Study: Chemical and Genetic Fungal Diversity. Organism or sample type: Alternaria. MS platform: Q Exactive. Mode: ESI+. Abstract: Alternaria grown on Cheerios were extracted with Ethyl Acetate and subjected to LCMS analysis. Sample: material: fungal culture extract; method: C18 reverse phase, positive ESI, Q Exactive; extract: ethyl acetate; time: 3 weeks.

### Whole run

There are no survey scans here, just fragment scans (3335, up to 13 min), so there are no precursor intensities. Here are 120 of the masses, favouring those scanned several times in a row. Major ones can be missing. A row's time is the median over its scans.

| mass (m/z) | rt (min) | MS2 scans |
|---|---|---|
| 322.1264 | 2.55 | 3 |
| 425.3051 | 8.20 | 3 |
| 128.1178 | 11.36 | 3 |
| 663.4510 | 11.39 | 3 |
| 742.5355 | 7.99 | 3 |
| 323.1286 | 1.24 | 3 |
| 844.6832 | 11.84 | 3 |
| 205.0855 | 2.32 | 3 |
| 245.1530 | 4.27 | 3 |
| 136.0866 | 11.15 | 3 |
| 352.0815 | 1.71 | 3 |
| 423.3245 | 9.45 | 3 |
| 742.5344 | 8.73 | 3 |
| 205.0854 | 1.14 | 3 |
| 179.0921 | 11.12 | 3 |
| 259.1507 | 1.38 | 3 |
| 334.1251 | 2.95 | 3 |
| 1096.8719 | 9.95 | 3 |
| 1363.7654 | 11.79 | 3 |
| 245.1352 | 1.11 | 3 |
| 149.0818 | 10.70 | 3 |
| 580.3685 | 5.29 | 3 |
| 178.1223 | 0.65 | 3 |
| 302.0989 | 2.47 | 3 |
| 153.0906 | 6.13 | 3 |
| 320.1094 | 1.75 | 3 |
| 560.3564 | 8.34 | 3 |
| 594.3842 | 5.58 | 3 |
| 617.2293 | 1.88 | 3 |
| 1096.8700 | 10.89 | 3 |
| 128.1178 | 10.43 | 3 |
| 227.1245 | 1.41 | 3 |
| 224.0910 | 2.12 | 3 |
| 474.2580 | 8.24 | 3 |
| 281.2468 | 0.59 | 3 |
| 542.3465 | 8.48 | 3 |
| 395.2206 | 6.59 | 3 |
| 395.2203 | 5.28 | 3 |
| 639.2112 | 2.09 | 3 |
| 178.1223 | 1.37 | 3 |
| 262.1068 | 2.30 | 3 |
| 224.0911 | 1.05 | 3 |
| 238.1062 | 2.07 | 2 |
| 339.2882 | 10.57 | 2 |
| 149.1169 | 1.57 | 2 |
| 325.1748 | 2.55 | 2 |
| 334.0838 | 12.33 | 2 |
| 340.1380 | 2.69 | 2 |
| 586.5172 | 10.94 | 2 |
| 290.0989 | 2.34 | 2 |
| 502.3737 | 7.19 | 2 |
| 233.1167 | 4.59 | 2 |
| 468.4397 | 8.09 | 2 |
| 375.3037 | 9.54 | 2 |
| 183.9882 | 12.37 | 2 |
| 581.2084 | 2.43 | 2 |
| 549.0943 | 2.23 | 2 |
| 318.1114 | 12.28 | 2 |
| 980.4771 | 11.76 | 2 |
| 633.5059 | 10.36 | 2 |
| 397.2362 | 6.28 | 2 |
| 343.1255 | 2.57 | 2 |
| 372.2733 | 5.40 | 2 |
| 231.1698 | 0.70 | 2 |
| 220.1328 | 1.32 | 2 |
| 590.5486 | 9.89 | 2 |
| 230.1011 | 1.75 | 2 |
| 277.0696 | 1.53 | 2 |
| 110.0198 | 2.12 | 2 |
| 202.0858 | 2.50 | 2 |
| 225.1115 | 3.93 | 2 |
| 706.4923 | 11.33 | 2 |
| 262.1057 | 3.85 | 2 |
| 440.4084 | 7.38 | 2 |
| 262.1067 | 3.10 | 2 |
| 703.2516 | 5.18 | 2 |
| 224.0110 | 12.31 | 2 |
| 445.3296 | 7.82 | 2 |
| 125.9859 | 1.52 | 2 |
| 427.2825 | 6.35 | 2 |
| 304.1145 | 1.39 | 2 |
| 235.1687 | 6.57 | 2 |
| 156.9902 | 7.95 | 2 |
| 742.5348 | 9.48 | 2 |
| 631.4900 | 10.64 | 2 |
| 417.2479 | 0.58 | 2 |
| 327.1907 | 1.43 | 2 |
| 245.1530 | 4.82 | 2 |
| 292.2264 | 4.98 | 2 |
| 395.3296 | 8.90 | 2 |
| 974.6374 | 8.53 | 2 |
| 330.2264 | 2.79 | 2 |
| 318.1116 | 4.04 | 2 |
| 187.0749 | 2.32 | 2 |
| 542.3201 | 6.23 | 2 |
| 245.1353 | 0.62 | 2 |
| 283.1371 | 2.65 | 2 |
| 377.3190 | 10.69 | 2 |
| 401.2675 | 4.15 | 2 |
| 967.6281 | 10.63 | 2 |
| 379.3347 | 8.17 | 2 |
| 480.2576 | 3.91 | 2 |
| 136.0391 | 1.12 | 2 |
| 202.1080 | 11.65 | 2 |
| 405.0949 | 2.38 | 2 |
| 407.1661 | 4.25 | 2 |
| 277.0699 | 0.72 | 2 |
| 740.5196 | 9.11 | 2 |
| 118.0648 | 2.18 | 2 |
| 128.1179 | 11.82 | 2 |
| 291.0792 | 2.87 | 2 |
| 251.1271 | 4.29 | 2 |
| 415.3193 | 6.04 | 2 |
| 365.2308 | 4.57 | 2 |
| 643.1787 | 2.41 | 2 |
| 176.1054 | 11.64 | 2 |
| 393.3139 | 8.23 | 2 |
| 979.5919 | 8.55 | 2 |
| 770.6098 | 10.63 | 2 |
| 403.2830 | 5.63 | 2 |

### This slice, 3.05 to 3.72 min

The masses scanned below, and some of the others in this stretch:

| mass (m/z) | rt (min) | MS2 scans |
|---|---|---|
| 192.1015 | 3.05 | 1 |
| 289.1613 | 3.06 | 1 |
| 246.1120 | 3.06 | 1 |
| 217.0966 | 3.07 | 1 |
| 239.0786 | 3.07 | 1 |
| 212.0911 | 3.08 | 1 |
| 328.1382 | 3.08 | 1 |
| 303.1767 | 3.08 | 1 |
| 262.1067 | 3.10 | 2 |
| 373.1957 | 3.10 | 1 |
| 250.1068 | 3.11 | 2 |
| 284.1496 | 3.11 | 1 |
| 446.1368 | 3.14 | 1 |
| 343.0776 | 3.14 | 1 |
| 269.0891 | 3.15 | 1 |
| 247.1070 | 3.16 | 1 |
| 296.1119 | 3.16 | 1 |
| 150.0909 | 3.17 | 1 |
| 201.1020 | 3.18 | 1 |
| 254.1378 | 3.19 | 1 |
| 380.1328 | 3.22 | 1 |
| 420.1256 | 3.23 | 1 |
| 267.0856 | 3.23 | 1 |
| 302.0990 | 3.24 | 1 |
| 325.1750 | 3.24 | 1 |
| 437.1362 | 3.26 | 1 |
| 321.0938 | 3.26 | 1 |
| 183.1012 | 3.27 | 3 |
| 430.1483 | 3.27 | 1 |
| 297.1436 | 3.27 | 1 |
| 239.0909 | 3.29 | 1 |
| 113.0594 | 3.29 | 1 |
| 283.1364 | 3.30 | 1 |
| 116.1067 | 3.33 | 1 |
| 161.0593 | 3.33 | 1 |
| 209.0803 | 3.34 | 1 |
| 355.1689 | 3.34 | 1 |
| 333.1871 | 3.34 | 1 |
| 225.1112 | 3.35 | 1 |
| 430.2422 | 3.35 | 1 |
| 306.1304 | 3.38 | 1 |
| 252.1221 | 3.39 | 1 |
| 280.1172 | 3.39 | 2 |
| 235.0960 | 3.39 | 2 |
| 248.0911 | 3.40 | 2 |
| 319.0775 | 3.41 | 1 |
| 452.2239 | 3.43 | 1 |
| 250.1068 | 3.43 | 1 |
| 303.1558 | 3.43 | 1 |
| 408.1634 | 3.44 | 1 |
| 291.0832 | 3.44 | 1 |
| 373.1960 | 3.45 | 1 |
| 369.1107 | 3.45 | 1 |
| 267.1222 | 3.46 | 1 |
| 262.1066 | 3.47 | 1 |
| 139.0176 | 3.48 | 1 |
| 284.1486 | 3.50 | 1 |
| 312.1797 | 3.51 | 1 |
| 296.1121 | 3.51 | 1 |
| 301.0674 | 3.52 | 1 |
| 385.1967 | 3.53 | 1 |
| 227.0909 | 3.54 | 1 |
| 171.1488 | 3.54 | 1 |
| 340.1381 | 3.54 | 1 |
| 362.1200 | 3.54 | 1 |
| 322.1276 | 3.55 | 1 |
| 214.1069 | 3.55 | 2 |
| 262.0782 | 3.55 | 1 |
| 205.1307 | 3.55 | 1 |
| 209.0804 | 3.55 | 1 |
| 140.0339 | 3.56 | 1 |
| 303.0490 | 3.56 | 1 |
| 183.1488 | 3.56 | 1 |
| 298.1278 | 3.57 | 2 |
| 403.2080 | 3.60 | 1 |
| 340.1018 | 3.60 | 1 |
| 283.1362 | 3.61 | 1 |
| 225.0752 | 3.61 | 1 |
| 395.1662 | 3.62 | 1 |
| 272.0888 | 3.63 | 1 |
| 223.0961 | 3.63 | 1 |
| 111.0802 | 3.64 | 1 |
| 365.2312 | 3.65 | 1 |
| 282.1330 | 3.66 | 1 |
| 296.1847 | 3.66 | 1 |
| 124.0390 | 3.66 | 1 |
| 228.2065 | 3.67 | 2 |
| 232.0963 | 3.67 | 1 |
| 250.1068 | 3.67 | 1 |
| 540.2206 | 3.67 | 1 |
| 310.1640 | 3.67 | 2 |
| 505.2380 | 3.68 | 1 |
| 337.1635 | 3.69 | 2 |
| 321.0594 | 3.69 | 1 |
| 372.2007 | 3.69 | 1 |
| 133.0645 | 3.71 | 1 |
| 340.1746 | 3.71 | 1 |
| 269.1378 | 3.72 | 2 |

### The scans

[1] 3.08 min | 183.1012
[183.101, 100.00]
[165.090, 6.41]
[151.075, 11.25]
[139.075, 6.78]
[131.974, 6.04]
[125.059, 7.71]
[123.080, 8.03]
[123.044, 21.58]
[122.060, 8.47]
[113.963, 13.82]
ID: Likely formula C10H14O3 ([M+H]+, ion C10H15O3+). (p = 0.94).
Peak formulas, by exact mass: m/z 183.101 C10H15O3+ precursor; m/z 165.090 C10H13O2+ loss of H2O; m/z 151.075 C9H11O2+ loss of CH4O; m/z 139.075 C8H11O2+ loss of C2H4O; m/z 125.059 C7H9O2+ loss of C3H6O; m/z 123.080 C8H11O+ loss of C2H4O2; m/z 123.044 C7H7O2+ loss of C3H8O

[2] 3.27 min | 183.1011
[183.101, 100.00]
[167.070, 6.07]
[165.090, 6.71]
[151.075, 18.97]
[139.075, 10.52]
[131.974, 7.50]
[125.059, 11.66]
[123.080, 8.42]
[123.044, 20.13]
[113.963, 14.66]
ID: Likely formula C10H14O3 ([M+H]+, ion C10H15O3+). (p = 0.97).
Peak formulas, by exact mass: m/z 183.101 C10H15O3+ precursor; m/z 167.070 C9H11O3+ loss of CH4; m/z 165.090 C10H13O2+ loss of H2O; m/z 151.075 C9H11O2+ loss of CH4O; m/z 139.075 C8H11O2+ loss of C2H4O; m/z 125.059 C7H9O2+ loss of C3H6O; m/z 123.080 C8H11O+ loss of C2H4O2; m/z 123.044 C7H7O2+ loss of C3H8O

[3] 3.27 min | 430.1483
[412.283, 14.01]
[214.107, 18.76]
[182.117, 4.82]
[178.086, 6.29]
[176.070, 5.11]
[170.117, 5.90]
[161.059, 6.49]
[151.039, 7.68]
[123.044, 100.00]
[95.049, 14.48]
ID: Tentative composition C22H24NO8+. (p = 0.76).
Peak formulas, by exact mass: m/z 214.107 C10H16NO4+; m/z 182.117 C10H16NO2+; m/z 178.086 C10H12NO2+; m/z 176.070 C10H10NO2+; m/z 170.117 C9H16NO2+; m/z 161.059 C10H9O2+; m/z 151.039 C8H7O3+; m/z 123.044 C7H7O2+; m/z 95.049 C6H7O+

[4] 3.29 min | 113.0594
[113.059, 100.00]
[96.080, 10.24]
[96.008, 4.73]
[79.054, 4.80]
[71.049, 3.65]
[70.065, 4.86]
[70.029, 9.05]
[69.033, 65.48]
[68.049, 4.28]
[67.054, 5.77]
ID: Composition C6H9O2+; not identified further. (p = 1.00).
Chance of each structure for C6H10O3 [M+H-H2O]+: 39% (Hydroxyethyl)methacrylate, C=C(C)C(=O)OCCO; 61% not listed
Peak formulas, by exact mass: m/z 113.059 C6H9O2+ precursor; m/z 71.049 C4H7O+ loss of C2H2O; m/z 69.033 C4H5O+ loss of C2H4O; m/z 67.054 C5H7+ loss of CH2O2

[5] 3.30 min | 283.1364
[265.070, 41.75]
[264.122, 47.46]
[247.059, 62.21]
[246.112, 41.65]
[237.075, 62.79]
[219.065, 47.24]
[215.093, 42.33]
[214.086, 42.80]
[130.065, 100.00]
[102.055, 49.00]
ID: Tentative composition C14H20NO5+. The selected precursor is its M+1 isotope peak. (p = 0.81)

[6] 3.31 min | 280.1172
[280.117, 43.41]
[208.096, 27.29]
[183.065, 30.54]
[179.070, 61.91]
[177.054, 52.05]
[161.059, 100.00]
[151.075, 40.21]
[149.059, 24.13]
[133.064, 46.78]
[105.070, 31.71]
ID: Composition C14H18NO5+; not identified further. (p = 0.99).
Peak formulas, by exact mass: m/z 280.117 C14H18NO5+ precursor; m/z 208.096 C11H14NO3+ loss of C3H4O2; m/z 183.065 C9H11O4+ loss of C5H7NO; m/z 179.070 C10H11O3+; m/z 177.054 C10H9O3+; m/z 161.059 C10H9O2+; m/z 151.075 C9H11O2+; m/z 149.059 C9H9O2+; m/z 133.064 C9H9O+; m/z 105.070 C8H9+

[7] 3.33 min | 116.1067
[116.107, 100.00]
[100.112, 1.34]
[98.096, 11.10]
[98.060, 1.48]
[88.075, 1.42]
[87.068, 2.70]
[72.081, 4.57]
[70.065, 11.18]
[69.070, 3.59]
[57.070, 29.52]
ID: Composition C6H14NO+; not identified further. (p = 1.00).
Peak formulas, by exact mass: m/z 116.107 C6H14NO+ precursor; m/z 98.096 C6H12N+ loss of H2O; m/z 88.075 C4H10NO+ loss of C2H4; m/z 72.081 C4H10N+ loss of C2H4O; m/z 70.065 C4H8N+ loss of C2H6O; m/z 69.070 C5H9+ loss of CH5NO; m/z 57.070 C4H9+ loss of C2H5NO

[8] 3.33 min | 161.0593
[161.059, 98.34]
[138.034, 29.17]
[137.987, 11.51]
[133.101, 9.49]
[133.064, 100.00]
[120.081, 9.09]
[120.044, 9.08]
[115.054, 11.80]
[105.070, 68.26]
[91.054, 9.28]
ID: Composition C10H9O2+; not identified further. (p = 1.00).
Peak formulas, by exact mass: m/z 161.059 C10H9O2+ precursor; m/z 133.064 C9H9O+ loss of CO; m/z 115.054 C9H7+ loss of CH2O2; m/z 105.070 C8H9+ loss of C2O2; m/z 91.054 C7H7+ loss of C3H2O2

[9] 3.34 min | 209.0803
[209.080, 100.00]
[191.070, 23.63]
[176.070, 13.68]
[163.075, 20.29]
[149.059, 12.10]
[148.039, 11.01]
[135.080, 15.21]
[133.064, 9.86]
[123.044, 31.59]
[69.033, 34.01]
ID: Level 4: C11H13O4+.
Peak formulas, by exact mass: m/z 209.080 C11H13O4+ precursor; m/z 191.070 C11H11O3+ loss of H2O; m/z 163.075 C10H11O2+ loss of CH2O2; m/z 149.059 C9H9O2+ loss of C2H4O2; m/z 135.080 C9H11O+ loss of C2H2O3; m/z 133.064 C9H9O+ loss of C2H4O3; m/z 123.044 C7H7O2+ loss of C4H6O2; m/z 69.033 C4H5O+

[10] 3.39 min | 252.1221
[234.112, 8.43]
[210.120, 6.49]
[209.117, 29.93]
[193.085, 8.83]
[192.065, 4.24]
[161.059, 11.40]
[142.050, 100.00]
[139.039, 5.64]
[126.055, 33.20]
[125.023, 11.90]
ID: Likely formula C13H17NO4 ([M+H]+, ion C13H18NO4+). (p = 0.83).
Peak formulas, by exact mass: m/z 234.112 C13H16NO3+ loss of H2O; m/z 209.117 C12H17O3+ loss of HNCO; m/z 193.085 C11H13O3+ loss of C2H5NO; m/z 192.065 C10H10NO3+ loss of C3H8O; m/z 161.059 C10H9O2+ loss of C3H9NO2; m/z 142.050 C6H8NO3+; m/z 139.039 C7H7O3+; m/z 126.055 C6H8NO2+; m/z 125.023 C6H5O3+

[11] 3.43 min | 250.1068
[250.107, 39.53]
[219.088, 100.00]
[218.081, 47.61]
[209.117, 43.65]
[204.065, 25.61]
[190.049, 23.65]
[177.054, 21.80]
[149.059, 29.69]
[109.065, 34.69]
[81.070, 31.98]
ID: Likely formula C13H15NO4 ([M+H]+, ion C13H16NO4+). (p = 0.95).
Peak formulas, by exact mass: m/z 250.107 C13H16NO4+ precursor; m/z 219.088 C12H13NO3+•; m/z 218.081 C12H12NO3+ loss of CH4O; m/z 204.065 C11H10NO3+ loss of C2H6O; m/z 190.049 C10H8NO3+ loss of C3H8O; m/z 177.054 C10H9O3+ loss of C3H7NO; m/z 149.059 C9H9O2+; m/z 109.065 C7H9O+; m/z 81.070 C6H9+

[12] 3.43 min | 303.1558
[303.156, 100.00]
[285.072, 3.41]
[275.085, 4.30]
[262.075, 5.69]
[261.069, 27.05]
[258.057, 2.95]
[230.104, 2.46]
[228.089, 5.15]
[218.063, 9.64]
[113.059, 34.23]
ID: Tentative composition C16H24NaO4+. Another ion of the same compound would help confirm this.

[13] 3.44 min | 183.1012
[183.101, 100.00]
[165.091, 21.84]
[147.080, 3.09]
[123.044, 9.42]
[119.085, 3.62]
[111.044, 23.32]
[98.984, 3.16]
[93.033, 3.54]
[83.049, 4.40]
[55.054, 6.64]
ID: Likely formula C10H14O3 ([M+H]+, ion C10H15O3+). (p = 0.95).
Peak formulas, by exact mass: m/z 183.101 C10H15O3+ precursor; m/z 165.091 C10H13O2+ loss of H2O; m/z 147.080 C10H11O+ loss of 2 H2O; m/z 123.044 C7H7O2+ loss of C3H8O; m/z 119.085 C9H11+ loss of CH2O2 + H2O; m/z 111.044 C6H7O2+ loss of C4H8O; m/z 93.033 C6H5O+ loss of C4H10O2; m/z 83.049 C5H7O+; m/z 55.054 C4H7+

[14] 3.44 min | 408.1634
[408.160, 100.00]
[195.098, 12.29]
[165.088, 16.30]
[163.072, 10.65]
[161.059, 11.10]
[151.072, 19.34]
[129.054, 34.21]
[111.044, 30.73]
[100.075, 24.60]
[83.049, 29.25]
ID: Likely formula C20H25NO8 ([M+H]+, ion C20H26NO8+). (p = 0.86).
Peak formulas, by exact mass: m/z 408.160 C20H26NO8+ precursor; m/z 161.059 C10H9O2+; m/z 129.054 C6H9O3+; m/z 111.044 C6H7O2+; m/z 100.075 C5H10NO+; m/z 83.049 C5H7O+

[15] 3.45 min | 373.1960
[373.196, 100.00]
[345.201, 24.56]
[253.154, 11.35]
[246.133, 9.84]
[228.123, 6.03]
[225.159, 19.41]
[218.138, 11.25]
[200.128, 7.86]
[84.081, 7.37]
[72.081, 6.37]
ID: Likely formula C17H28N2O7 ([M+H]+, ion C17H29N2O7+). (p = 0.84).
Peak formulas, by exact mass: m/z 373.196 C17H29N2O7+ precursor; m/z 345.201 C16H29N2O6+ loss of CO; m/z 253.154 C13H21N2O3+; m/z 246.133 C11H20NO5+; m/z 228.123 C11H18NO4+; m/z 225.159 C12H21N2O2+; m/z 218.138 C10H20NO4+; m/z 200.128 C10H18NO3+; m/z 84.081 C5H10N+; m/z 72.081 C4H10N+

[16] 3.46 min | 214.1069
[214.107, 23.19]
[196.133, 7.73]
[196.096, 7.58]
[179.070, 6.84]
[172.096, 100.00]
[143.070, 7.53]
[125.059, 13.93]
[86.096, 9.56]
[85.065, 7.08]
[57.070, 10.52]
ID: Composition C10H16NO4+; not identified further. (p = 1.00).
Peak formulas, by exact mass: m/z 214.107 C10H16NO4+ precursor; m/z 196.096 C10H14NO3+ loss of H2O; m/z 179.070 C10H11O3+ loss of H2O + NH3; m/z 172.096 C8H14NO3+ loss of C2H2O; m/z 143.070 C7H11O3+ loss of C3H5NO; m/z 125.059 C7H9O2+ loss of C3H7NO2; m/z 86.096 C5H12N+; m/z 85.065 C5H9O+; m/z 57.070 C4H9+

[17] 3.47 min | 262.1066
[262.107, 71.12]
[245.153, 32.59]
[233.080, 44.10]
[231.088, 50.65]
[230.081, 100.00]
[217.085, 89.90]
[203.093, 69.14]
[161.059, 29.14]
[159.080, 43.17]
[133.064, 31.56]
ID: Composition C14H16NO4+; not identified further. (p = 0.99).
Peak formulas, by exact mass: m/z 262.107 C14H16NO4+ precursor; m/z 233.080 C13H13O4+ loss of CH3N; m/z 231.088 C13H13NO3+•; m/z 230.081 C13H12NO3+ loss of CH4O; m/z 217.085 C13H13O3+ loss of CH3NO; m/z 203.093 C12H13NO2+•; m/z 161.059 C10H9O2+; m/z 159.080 C11H11O+; m/z 133.064 C9H9O+

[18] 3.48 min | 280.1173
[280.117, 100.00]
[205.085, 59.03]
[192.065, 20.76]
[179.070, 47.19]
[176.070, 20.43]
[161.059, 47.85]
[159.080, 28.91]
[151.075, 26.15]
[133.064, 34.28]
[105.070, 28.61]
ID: Composition C14H18NO5+; not identified further. (p = 0.99).
Peak formulas, by exact mass: m/z 280.117 C14H18NO5+ precursor; m/z 205.085 C12H13O3+ loss of C2H5NO2; m/z 192.065 C10H10NO3+ loss of C4H8O2; m/z 179.070 C10H11O3+; m/z 176.070 C10H10NO2+; m/z 161.059 C10H9O2+; m/z 159.080 C11H11O+; m/z 151.075 C9H11O2+; m/z 133.064 C9H9O+; m/z 105.070 C8H9+

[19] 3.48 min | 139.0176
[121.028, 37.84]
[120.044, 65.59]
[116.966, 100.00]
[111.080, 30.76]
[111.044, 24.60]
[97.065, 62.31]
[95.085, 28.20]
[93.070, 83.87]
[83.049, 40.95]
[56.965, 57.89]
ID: Unassigned.

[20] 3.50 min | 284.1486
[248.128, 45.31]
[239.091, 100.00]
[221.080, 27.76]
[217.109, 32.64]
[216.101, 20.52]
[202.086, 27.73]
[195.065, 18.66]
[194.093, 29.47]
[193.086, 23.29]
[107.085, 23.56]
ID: Tentative composition C14H22NO5+. (p = 0.83).
Peak formulas, by exact mass: m/z 248.128 C14H18NO3+ loss of 2 H2O; m/z 239.091 C12H15O5+ loss of C2H7N; m/z 221.080 C12H13O4+; m/z 217.109 C13H15NO2+•; m/z 216.101 C13H14NO2+; m/z 202.086 C12H12NO2+; m/z 195.065 C10H11O4+ loss of C4H11NO; m/z 194.093 C11H14O3+•; m/z 193.086 C11H13O3+ loss of C3H9NO2; m/z 107.085 C8H11+

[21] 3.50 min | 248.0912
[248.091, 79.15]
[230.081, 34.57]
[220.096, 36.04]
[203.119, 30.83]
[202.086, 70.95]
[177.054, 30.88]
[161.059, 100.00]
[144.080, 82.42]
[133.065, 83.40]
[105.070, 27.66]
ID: Composition C13H14NO4+; not identified further. (p = 0.98).
Peak formulas, by exact mass: m/z 248.091 C13H14NO4+ precursor; m/z 230.081 C13H12NO3+ loss of H2O; m/z 220.096 C12H14NO3+ loss of CO; m/z 202.086 C12H12NO2+ loss of CH2O2; m/z 177.054 C10H9O3+ loss of C3H5NO; m/z 161.059 C10H9O2+ loss of C3H5NO2; m/z 144.080 C10H10N+; m/z 133.065 C9H9O+; m/z 105.070 C8H9+

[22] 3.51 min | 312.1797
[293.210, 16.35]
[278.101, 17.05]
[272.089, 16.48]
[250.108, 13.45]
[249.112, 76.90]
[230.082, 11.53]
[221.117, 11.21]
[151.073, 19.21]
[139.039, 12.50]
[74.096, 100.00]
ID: Composition C16H26NO5+; not identified further. (p = 0.92).
Peak formulas, by exact mass: m/z 249.112 C14H17O4+; m/z 221.117 C13H17O3+ loss of C3H9NO2; m/z 139.039 C7H7O3+; m/z 74.096 C4H12N+

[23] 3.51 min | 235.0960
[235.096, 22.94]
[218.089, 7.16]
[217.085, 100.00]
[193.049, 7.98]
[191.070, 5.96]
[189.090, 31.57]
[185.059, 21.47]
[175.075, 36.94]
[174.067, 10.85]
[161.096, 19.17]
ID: Likely formula C13H14O4 ([M+H]+, ion C13H15O4+). (p = 0.94).
Peak formulas, by exact mass: m/z 235.096 C13H15O4+ precursor; m/z 217.085 C13H13O3+ loss of H2O; m/z 193.049 C10H9O4+ loss of C3H6; m/z 191.070 C11H11O3+ loss of C2H4O; m/z 189.090 C12H13O2+ loss of CH2O2; m/z 185.059 C12H9O2+; m/z 175.075 C11H11O2+ loss of C2H4O2; m/z 174.067 C11H10O2+•; m/z 161.096 C11H13O+ loss of C2H2O3

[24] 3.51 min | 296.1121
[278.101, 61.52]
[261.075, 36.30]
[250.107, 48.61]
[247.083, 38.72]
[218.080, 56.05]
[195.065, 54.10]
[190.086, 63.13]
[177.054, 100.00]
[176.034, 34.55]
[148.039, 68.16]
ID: Likely formula C14H17NO6 ([M+H]+, ion C14H18NO6+). (p = 0.82).
Peak formulas, by exact mass: m/z 278.101 C14H16NO5+ loss of H2O; m/z 261.075 C14H13O5+ loss of H2O + NH3; m/z 250.107 C13H16NO4+ loss of CH2O2; m/z 247.083 C13H13NO4+•; m/z 218.080 C12H12NO3+ loss of C2H6O3; m/z 195.065 C10H11O4+; m/z 190.086 C11H12NO2+; m/z 177.054 C10H9O3+; m/z 176.034 C9H6NO3+; m/z 148.039 C8H6NO2+

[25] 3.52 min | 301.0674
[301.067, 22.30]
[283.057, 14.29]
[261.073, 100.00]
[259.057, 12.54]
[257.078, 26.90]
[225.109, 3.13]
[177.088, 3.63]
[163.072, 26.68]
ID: Likely formula C14H14O6 ([M+Na]+, ion C14H14NaO6+). (p = 0.95).
Peak formulas, by exact mass: m/z 301.067 C14H14NaO6+ precursor; m/z 283.057 C14H12NaO5+ loss of H2O; m/z 259.057 C12H12NaO5+ loss of C2H2O; m/z 257.078 C13H14NaO4+ loss of CO2

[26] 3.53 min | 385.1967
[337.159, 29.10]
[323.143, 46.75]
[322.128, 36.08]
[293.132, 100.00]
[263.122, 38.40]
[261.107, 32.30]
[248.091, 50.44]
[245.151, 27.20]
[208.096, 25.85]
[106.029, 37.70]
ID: Composition C18H29N2O7+; not identified further. This scan alone may not settle the call.

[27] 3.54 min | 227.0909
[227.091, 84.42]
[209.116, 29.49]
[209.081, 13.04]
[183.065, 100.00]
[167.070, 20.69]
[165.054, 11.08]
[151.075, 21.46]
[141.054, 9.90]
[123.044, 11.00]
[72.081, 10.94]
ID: Likely formula C11H14O5 ([M+H]+, ion C11H15O5+). (p = 0.95).
Chance of each structure for C11H14O5 [M+H]+: 21% pyrenocine B, COc1cc(=O)oc(C)c1C(=O)CC(C)O; 9% Isochlamydosporol, COc1cc(=O)oc2c1C(O)OC(C)C2C; 70% not listed
Peak formulas, by exact mass: m/z 227.091 C11H15O5+ precursor; m/z 209.081 C11H13O4+ loss of H2O; m/z 183.065 C9H11O4+ loss of C2H4O; m/z 167.070 C9H11O3+ loss of C2H4O2; m/z 165.054 C9H9O3+ loss of C2H6O2; m/z 151.075 C9H11O2+ loss of C2H4O3; m/z 141.054 C7H9O3+ loss of C4H6O2; m/z 123.044 C7H7O2+

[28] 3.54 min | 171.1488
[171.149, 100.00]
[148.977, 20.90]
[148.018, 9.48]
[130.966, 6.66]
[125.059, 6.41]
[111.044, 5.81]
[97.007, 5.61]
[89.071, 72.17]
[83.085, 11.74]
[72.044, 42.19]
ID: Tentatively 3-Cyclohexyl-1,1-dimethylurea, CN(C)C(=O)NC1CCCCC1 (C9H18N2O, [M+H]+). (p = 0.52).
Chance of each structure for C9H18N2O [M+H]+: 52% 3-Cyclohexyl-1,1-dimethylurea, CN(C)C(=O)NC1CCCCC1; 48% not listed
Peak formulas, by exact mass: m/z 171.149 C9H19N2O+ precursor; m/z 89.071 C3H9N2O+ loss of C6H10; m/z 83.085 C6H11+ loss of C3H8N2O; m/z 72.044 C3H6NO+ loss of C6H13N

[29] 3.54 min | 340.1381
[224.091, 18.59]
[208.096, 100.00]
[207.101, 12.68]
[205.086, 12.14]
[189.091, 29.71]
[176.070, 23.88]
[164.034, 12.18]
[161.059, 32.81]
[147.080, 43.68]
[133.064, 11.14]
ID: Composition C16H22NO7+; not identified further. (p = 0.99).
Peak formulas, by exact mass: m/z 224.091 C11H14NO4+; m/z 208.096 C11H14NO3+; m/z 207.101 C12H15O3+; m/z 205.086 C12H13O3+; m/z 189.091 C12H13O2+; m/z 176.070 C10H10NO2+; m/z 164.034 C8H6NO3+; m/z 161.059 C10H9O2+; m/z 147.080 C10H11O+; m/z 133.064 C9H9O+

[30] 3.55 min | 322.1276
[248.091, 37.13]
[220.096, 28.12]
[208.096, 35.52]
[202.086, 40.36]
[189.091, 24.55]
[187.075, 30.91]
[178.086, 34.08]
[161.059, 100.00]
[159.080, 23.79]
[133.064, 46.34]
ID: Composition C16H20NO6+; not identified further. (p = 0.99).
Peak formulas, by exact mass: m/z 248.091 C13H14NO4+ loss of C3H6O2; m/z 220.096 C12H14NO3+; m/z 208.096 C11H14NO3+; m/z 202.086 C12H12NO2+; m/z 189.091 C12H13O2+; m/z 187.075 C12H11O2+; m/z 178.086 C10H12NO2+; m/z 161.059 C10H9O2+; m/z 159.080 C11H11O+; m/z 133.064 C9H9O+

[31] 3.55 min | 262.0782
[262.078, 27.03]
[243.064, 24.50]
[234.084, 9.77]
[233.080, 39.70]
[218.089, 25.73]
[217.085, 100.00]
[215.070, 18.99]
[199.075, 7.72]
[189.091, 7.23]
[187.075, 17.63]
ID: Likely formula C14H12O5 ([M+H]+, ion C14H13O5+). The selected precursor is its M+1 isotope peak. (p = 0.84)

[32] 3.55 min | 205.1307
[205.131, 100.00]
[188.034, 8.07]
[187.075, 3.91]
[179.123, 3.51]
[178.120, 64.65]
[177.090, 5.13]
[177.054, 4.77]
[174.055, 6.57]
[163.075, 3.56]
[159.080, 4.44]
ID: Tentative composition C10H18N2NaO+. This scan alone may not settle the call. (p = 0.81).
Peak formulas, by exact mass: m/z 205.131 C10H18N2NaO+ precursor; m/z 178.120 C9H17NNaO+ loss of HCN

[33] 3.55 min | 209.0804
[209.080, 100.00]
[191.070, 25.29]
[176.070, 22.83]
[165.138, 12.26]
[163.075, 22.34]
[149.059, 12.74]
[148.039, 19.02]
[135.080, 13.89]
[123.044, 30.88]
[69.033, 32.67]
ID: Level 4: C11H13O4+.
Peak formulas, by exact mass: m/z 209.080 C11H13O4+ precursor; m/z 191.070 C11H11O3+ loss of H2O; m/z 163.075 C10H11O2+ loss of CH2O2; m/z 149.059 C9H9O2+ loss of C2H4O2; m/z 135.080 C9H11O+ loss of C2H2O3; m/z 123.044 C7H7O2+ loss of C4H6O2; m/z 69.033 C4H5O+

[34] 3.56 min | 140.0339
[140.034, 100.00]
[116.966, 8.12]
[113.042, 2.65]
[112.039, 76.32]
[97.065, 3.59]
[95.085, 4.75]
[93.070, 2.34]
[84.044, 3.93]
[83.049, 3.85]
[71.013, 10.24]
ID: Likely formula C6H5NO3 ([M+H]+, ion C6H6NO3+). (p = 0.73).
Peak formulas, by exact mass: m/z 140.034 C6H6NO3+ precursor; m/z 112.039 C5H6NO2+ loss of CO; m/z 84.044 C4H6NO+ loss of C2O2; m/z 71.013 C3H3O2+ loss of C3H3NO

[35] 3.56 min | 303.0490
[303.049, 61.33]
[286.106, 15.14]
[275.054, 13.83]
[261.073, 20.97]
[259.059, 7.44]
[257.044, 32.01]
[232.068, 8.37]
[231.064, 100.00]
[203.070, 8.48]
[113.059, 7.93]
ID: Composition C15H11O7+; not identified further. (p = 1.00).
Peak formulas, by exact mass: m/z 303.049 C15H11O7+ precursor; m/z 275.054 C14H11O6+ loss of CO; m/z 259.059 C14H11O5+ loss of CO2; m/z 257.044 C14H9O5+ loss of CH2O2; m/z 231.064 C13H11O4+ loss of C2O3; m/z 203.070 C12H11O3+ loss of C3O4

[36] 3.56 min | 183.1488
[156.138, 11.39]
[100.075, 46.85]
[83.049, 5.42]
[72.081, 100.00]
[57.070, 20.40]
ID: Composition C10H19N2O+; not identified further. (p = 1.00).
Peak formulas, by exact mass: m/z 156.138 C9H18NO+ loss of HCN; m/z 100.075 C5H10NO+ loss of C5H9N; m/z 83.049 C5H7O+; m/z 72.081 C4H10N+; m/z 57.070 C4H9+

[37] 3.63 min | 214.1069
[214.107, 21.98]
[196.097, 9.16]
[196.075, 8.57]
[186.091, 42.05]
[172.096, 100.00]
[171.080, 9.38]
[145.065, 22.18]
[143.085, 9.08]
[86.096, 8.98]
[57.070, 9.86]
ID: Likely formula C10H15NO4 ([M+H]+, ion C10H16NO4+). This scan alone may not settle the call. (p = 0.73).
Peak formulas, by exact mass: m/z 214.107 C10H16NO4+ precursor; m/z 196.097 C10H14NO3+ loss of H2O; m/z 172.096 C8H14NO3+ loss of C2H2O; m/z 86.096 C5H12N+; m/z 57.070 C4H9+

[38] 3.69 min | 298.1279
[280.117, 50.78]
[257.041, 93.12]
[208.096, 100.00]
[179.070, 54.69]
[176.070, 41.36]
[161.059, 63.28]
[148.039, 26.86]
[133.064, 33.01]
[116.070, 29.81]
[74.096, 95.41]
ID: Likely formula C14H19NO6 ([M+H]+, ion C14H20NO6+). (p = 0.83).
Peak formulas, by exact mass: m/z 280.117 C14H18NO5+ loss of H2O; m/z 208.096 C11H14NO3+ loss of C3H6O3; m/z 179.070 C10H11O3+; m/z 176.070 C10H10NO2+; m/z 161.059 C10H9O2+; m/z 148.039 C8H6NO2+; m/z 133.064 C9H9O+; m/z 116.070 C5H10NO2+; m/z 74.096 C4H12N+

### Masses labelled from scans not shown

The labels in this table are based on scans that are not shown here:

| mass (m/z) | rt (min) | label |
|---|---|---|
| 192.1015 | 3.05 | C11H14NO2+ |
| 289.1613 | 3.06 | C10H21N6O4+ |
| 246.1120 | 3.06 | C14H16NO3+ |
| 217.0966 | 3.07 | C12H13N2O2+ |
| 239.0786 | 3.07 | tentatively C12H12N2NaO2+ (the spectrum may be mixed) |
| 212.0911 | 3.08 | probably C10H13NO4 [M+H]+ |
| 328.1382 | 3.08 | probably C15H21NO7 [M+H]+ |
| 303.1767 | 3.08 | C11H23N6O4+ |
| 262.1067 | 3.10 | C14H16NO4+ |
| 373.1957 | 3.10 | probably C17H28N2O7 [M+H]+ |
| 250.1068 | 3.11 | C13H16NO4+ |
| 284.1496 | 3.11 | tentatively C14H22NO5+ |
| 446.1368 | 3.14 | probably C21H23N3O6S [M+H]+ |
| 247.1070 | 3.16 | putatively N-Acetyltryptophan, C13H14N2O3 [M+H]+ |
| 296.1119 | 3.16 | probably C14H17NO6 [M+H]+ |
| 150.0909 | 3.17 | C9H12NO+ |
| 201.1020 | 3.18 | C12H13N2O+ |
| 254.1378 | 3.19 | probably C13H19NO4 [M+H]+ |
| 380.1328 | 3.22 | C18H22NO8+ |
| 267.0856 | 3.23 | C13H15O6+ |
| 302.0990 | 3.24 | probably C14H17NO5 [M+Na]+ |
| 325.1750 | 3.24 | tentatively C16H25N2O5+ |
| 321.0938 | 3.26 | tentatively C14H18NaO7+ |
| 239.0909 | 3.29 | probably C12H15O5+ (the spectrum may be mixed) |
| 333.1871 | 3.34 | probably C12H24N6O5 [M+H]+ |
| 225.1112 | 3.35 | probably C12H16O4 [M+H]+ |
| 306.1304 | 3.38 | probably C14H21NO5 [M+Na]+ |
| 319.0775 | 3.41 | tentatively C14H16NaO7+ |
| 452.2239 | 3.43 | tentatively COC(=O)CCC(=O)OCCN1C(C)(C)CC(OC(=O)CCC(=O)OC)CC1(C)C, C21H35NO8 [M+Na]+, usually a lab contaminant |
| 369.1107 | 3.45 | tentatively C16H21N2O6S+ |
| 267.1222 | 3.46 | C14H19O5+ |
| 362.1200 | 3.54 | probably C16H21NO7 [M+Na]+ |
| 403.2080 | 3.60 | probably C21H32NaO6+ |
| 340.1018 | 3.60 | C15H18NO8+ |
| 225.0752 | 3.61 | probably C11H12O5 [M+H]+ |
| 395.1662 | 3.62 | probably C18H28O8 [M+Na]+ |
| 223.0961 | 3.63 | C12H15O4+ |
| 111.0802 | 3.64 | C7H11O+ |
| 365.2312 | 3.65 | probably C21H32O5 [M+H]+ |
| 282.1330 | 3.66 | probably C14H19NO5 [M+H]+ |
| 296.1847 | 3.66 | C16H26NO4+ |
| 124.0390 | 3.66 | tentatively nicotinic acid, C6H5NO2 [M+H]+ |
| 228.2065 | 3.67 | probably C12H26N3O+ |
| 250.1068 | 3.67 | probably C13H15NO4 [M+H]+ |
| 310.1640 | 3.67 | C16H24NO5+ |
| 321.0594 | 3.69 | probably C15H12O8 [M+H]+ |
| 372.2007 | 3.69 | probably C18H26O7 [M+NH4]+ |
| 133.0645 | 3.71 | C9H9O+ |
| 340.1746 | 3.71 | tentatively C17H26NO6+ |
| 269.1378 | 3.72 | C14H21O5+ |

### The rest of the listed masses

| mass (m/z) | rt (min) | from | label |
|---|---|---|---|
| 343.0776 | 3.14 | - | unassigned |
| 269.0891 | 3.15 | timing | probably [M+Na]+ of the molecule that gives 247.1070 (putatively N-Acetyltryptophan) |
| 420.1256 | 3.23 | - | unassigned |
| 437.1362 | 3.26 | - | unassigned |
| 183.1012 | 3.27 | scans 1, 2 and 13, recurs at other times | probably C10H14O3 [M+H]+ (perhaps background, or a peak's tail) |
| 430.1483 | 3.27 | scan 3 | tentatively C22H24NO8+ |
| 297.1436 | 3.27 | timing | probably [M+NH4]+ of the molecule that gives 302.0990 (C14H17NO5) |
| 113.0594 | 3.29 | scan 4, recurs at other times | C6H9O2+ (perhaps background, or a peak's tail) |
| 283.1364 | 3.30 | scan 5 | perhaps an isotope peak of C14H20NO5+ |
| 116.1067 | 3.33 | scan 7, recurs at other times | C6H14NO+ (perhaps background, or a peak's tail) |
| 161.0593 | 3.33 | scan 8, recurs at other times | C10H9O2+ (perhaps background, or a peak's tail) |
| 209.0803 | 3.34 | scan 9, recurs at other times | C11H13O4+ (perhaps background, or a peak's tail) |
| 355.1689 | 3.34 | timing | probably [M+Na]+ of the molecule that gives 333.1871 (C12H24N6O5) |
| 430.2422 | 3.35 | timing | probably [M+H]+ of the molecule that gives 452.2239 (C21H35NO8), usually a lab contaminant |
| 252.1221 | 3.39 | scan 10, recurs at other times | probably C13H17NO4 [M+H]+ (perhaps background, or a peak's tail) |
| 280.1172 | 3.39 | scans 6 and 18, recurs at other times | C14H18NO5+ (perhaps background, or a peak's tail) |
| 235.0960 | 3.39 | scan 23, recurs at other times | probably C13H14O4 [M+H]+ (perhaps background, or a peak's tail) |
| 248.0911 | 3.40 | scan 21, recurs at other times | C13H14NO4+ (perhaps background, or a peak's tail) |
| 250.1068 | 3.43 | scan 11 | probably C13H15NO4 [M+H]+ |
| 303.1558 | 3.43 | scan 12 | tentatively C16H24NaO4+ |
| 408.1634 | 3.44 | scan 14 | probably C20H25NO8 [M+H]+ |
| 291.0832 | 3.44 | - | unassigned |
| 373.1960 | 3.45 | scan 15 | probably C17H28N2O7 [M+H]+ |
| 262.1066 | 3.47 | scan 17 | C14H16NO4+ |
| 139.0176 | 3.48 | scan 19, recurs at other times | unassigned (perhaps background, or a peak's tail) |
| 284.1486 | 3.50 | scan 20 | tentatively C14H22NO5+ |
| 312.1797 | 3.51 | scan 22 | C16H26NO5+ |
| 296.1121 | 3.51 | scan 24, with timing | probably [M+NH4]+ of the molecule that gives 301.0674 (C14H14O6) |
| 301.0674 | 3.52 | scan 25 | probably C14H14O6 [M+Na]+ |
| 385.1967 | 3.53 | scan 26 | probably C18H29N2O7+ |
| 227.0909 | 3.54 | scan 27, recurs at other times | probably C11H14O5 [M+H]+ (perhaps background, or a peak's tail) |
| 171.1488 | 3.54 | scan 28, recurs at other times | tentatively 3-Cyclohexyl-1,1-dimethylurea, C9H18N2O [M+H]+ (perhaps background, or a peak's tail) |
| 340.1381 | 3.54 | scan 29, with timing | probably [M+H]+ of the molecule that gives 362.1200 (C16H21NO7) |
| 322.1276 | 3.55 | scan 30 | C16H20NO6+ |
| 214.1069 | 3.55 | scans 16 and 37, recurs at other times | probably C10H15NO4 [M+H]+ (perhaps background, or a peak's tail) |
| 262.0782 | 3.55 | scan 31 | perhaps an isotope peak of C14H13O5+ |
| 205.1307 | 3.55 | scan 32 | tentatively C10H18N2NaO+ |
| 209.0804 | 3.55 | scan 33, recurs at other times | C11H13O4+ (perhaps background, or a peak's tail) |
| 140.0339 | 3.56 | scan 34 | probably C6H5NO3 [M+H]+ |
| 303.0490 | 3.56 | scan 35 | C15H11O7+ |
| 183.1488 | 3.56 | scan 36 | C10H19N2O+ |
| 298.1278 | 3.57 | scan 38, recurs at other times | probably C14H19NO6 [M+H]+ (perhaps background, or a peak's tail) |
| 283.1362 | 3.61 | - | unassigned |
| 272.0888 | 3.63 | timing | probably [M+Na]+ of the molecule that gives 250.1068 (C13H15NO4) |
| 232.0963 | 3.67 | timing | probably [M+H-H2O]+ of the molecule that gives 250.1068 (C13H15NO4) |
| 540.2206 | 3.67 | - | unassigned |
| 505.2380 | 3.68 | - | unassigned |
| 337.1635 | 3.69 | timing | probably [M+H-H2O]+ of the molecule that gives 372.2007 (C18H26O7) |

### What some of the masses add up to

- At 3.16 min, 2 masses probably come from one molecule, putatively N-Acetyltryptophan (C13H14N2O3): 247.1070 [M+H]+ and 269.0891 [M+Na]+.
- At 3.24 min, 2 masses probably come from one molecule, C14H17NO5: 302.0990 [M+Na]+ and 297.1436 [M+NH4]+.
- At 3.34 min, 2 masses probably come from one molecule, C12H24N6O5: 333.1871 [M+H]+ and 355.1689 [M+Na]+.
- At 3.43 min, 2 masses probably come from one molecule, tentatively COC(=O)CCC(=O)OCCN1C(C)(C)CC(OC(=O)CCC(=O)OC)CC1(C)C (C21H35NO8), usually a lab contaminant: 452.2239 [M+Na]+ and 430.2422 [M+H]+.
- At 3.52 min, 2 masses probably come from one molecule, C14H14O6: 301.0674 [M+Na]+ and 296.1121 [M+NH4]+.
- At 3.54 min, 2 masses probably come from one molecule, C16H21NO7: 362.1200 [M+Na]+ and 340.1381 [M+H]+.
- At 3.67 min, 3 masses probably come from one molecule, C13H15NO4: 250.1068 [M+H]+, 272.0888 [M+Na]+ and 232.0963 [M+H-H2O]+.
- At 3.69 min, 2 masses probably come from one molecule, C18H26O7: 372.2007 [M+NH4]+ and 337.1635 [M+H-H2O]+.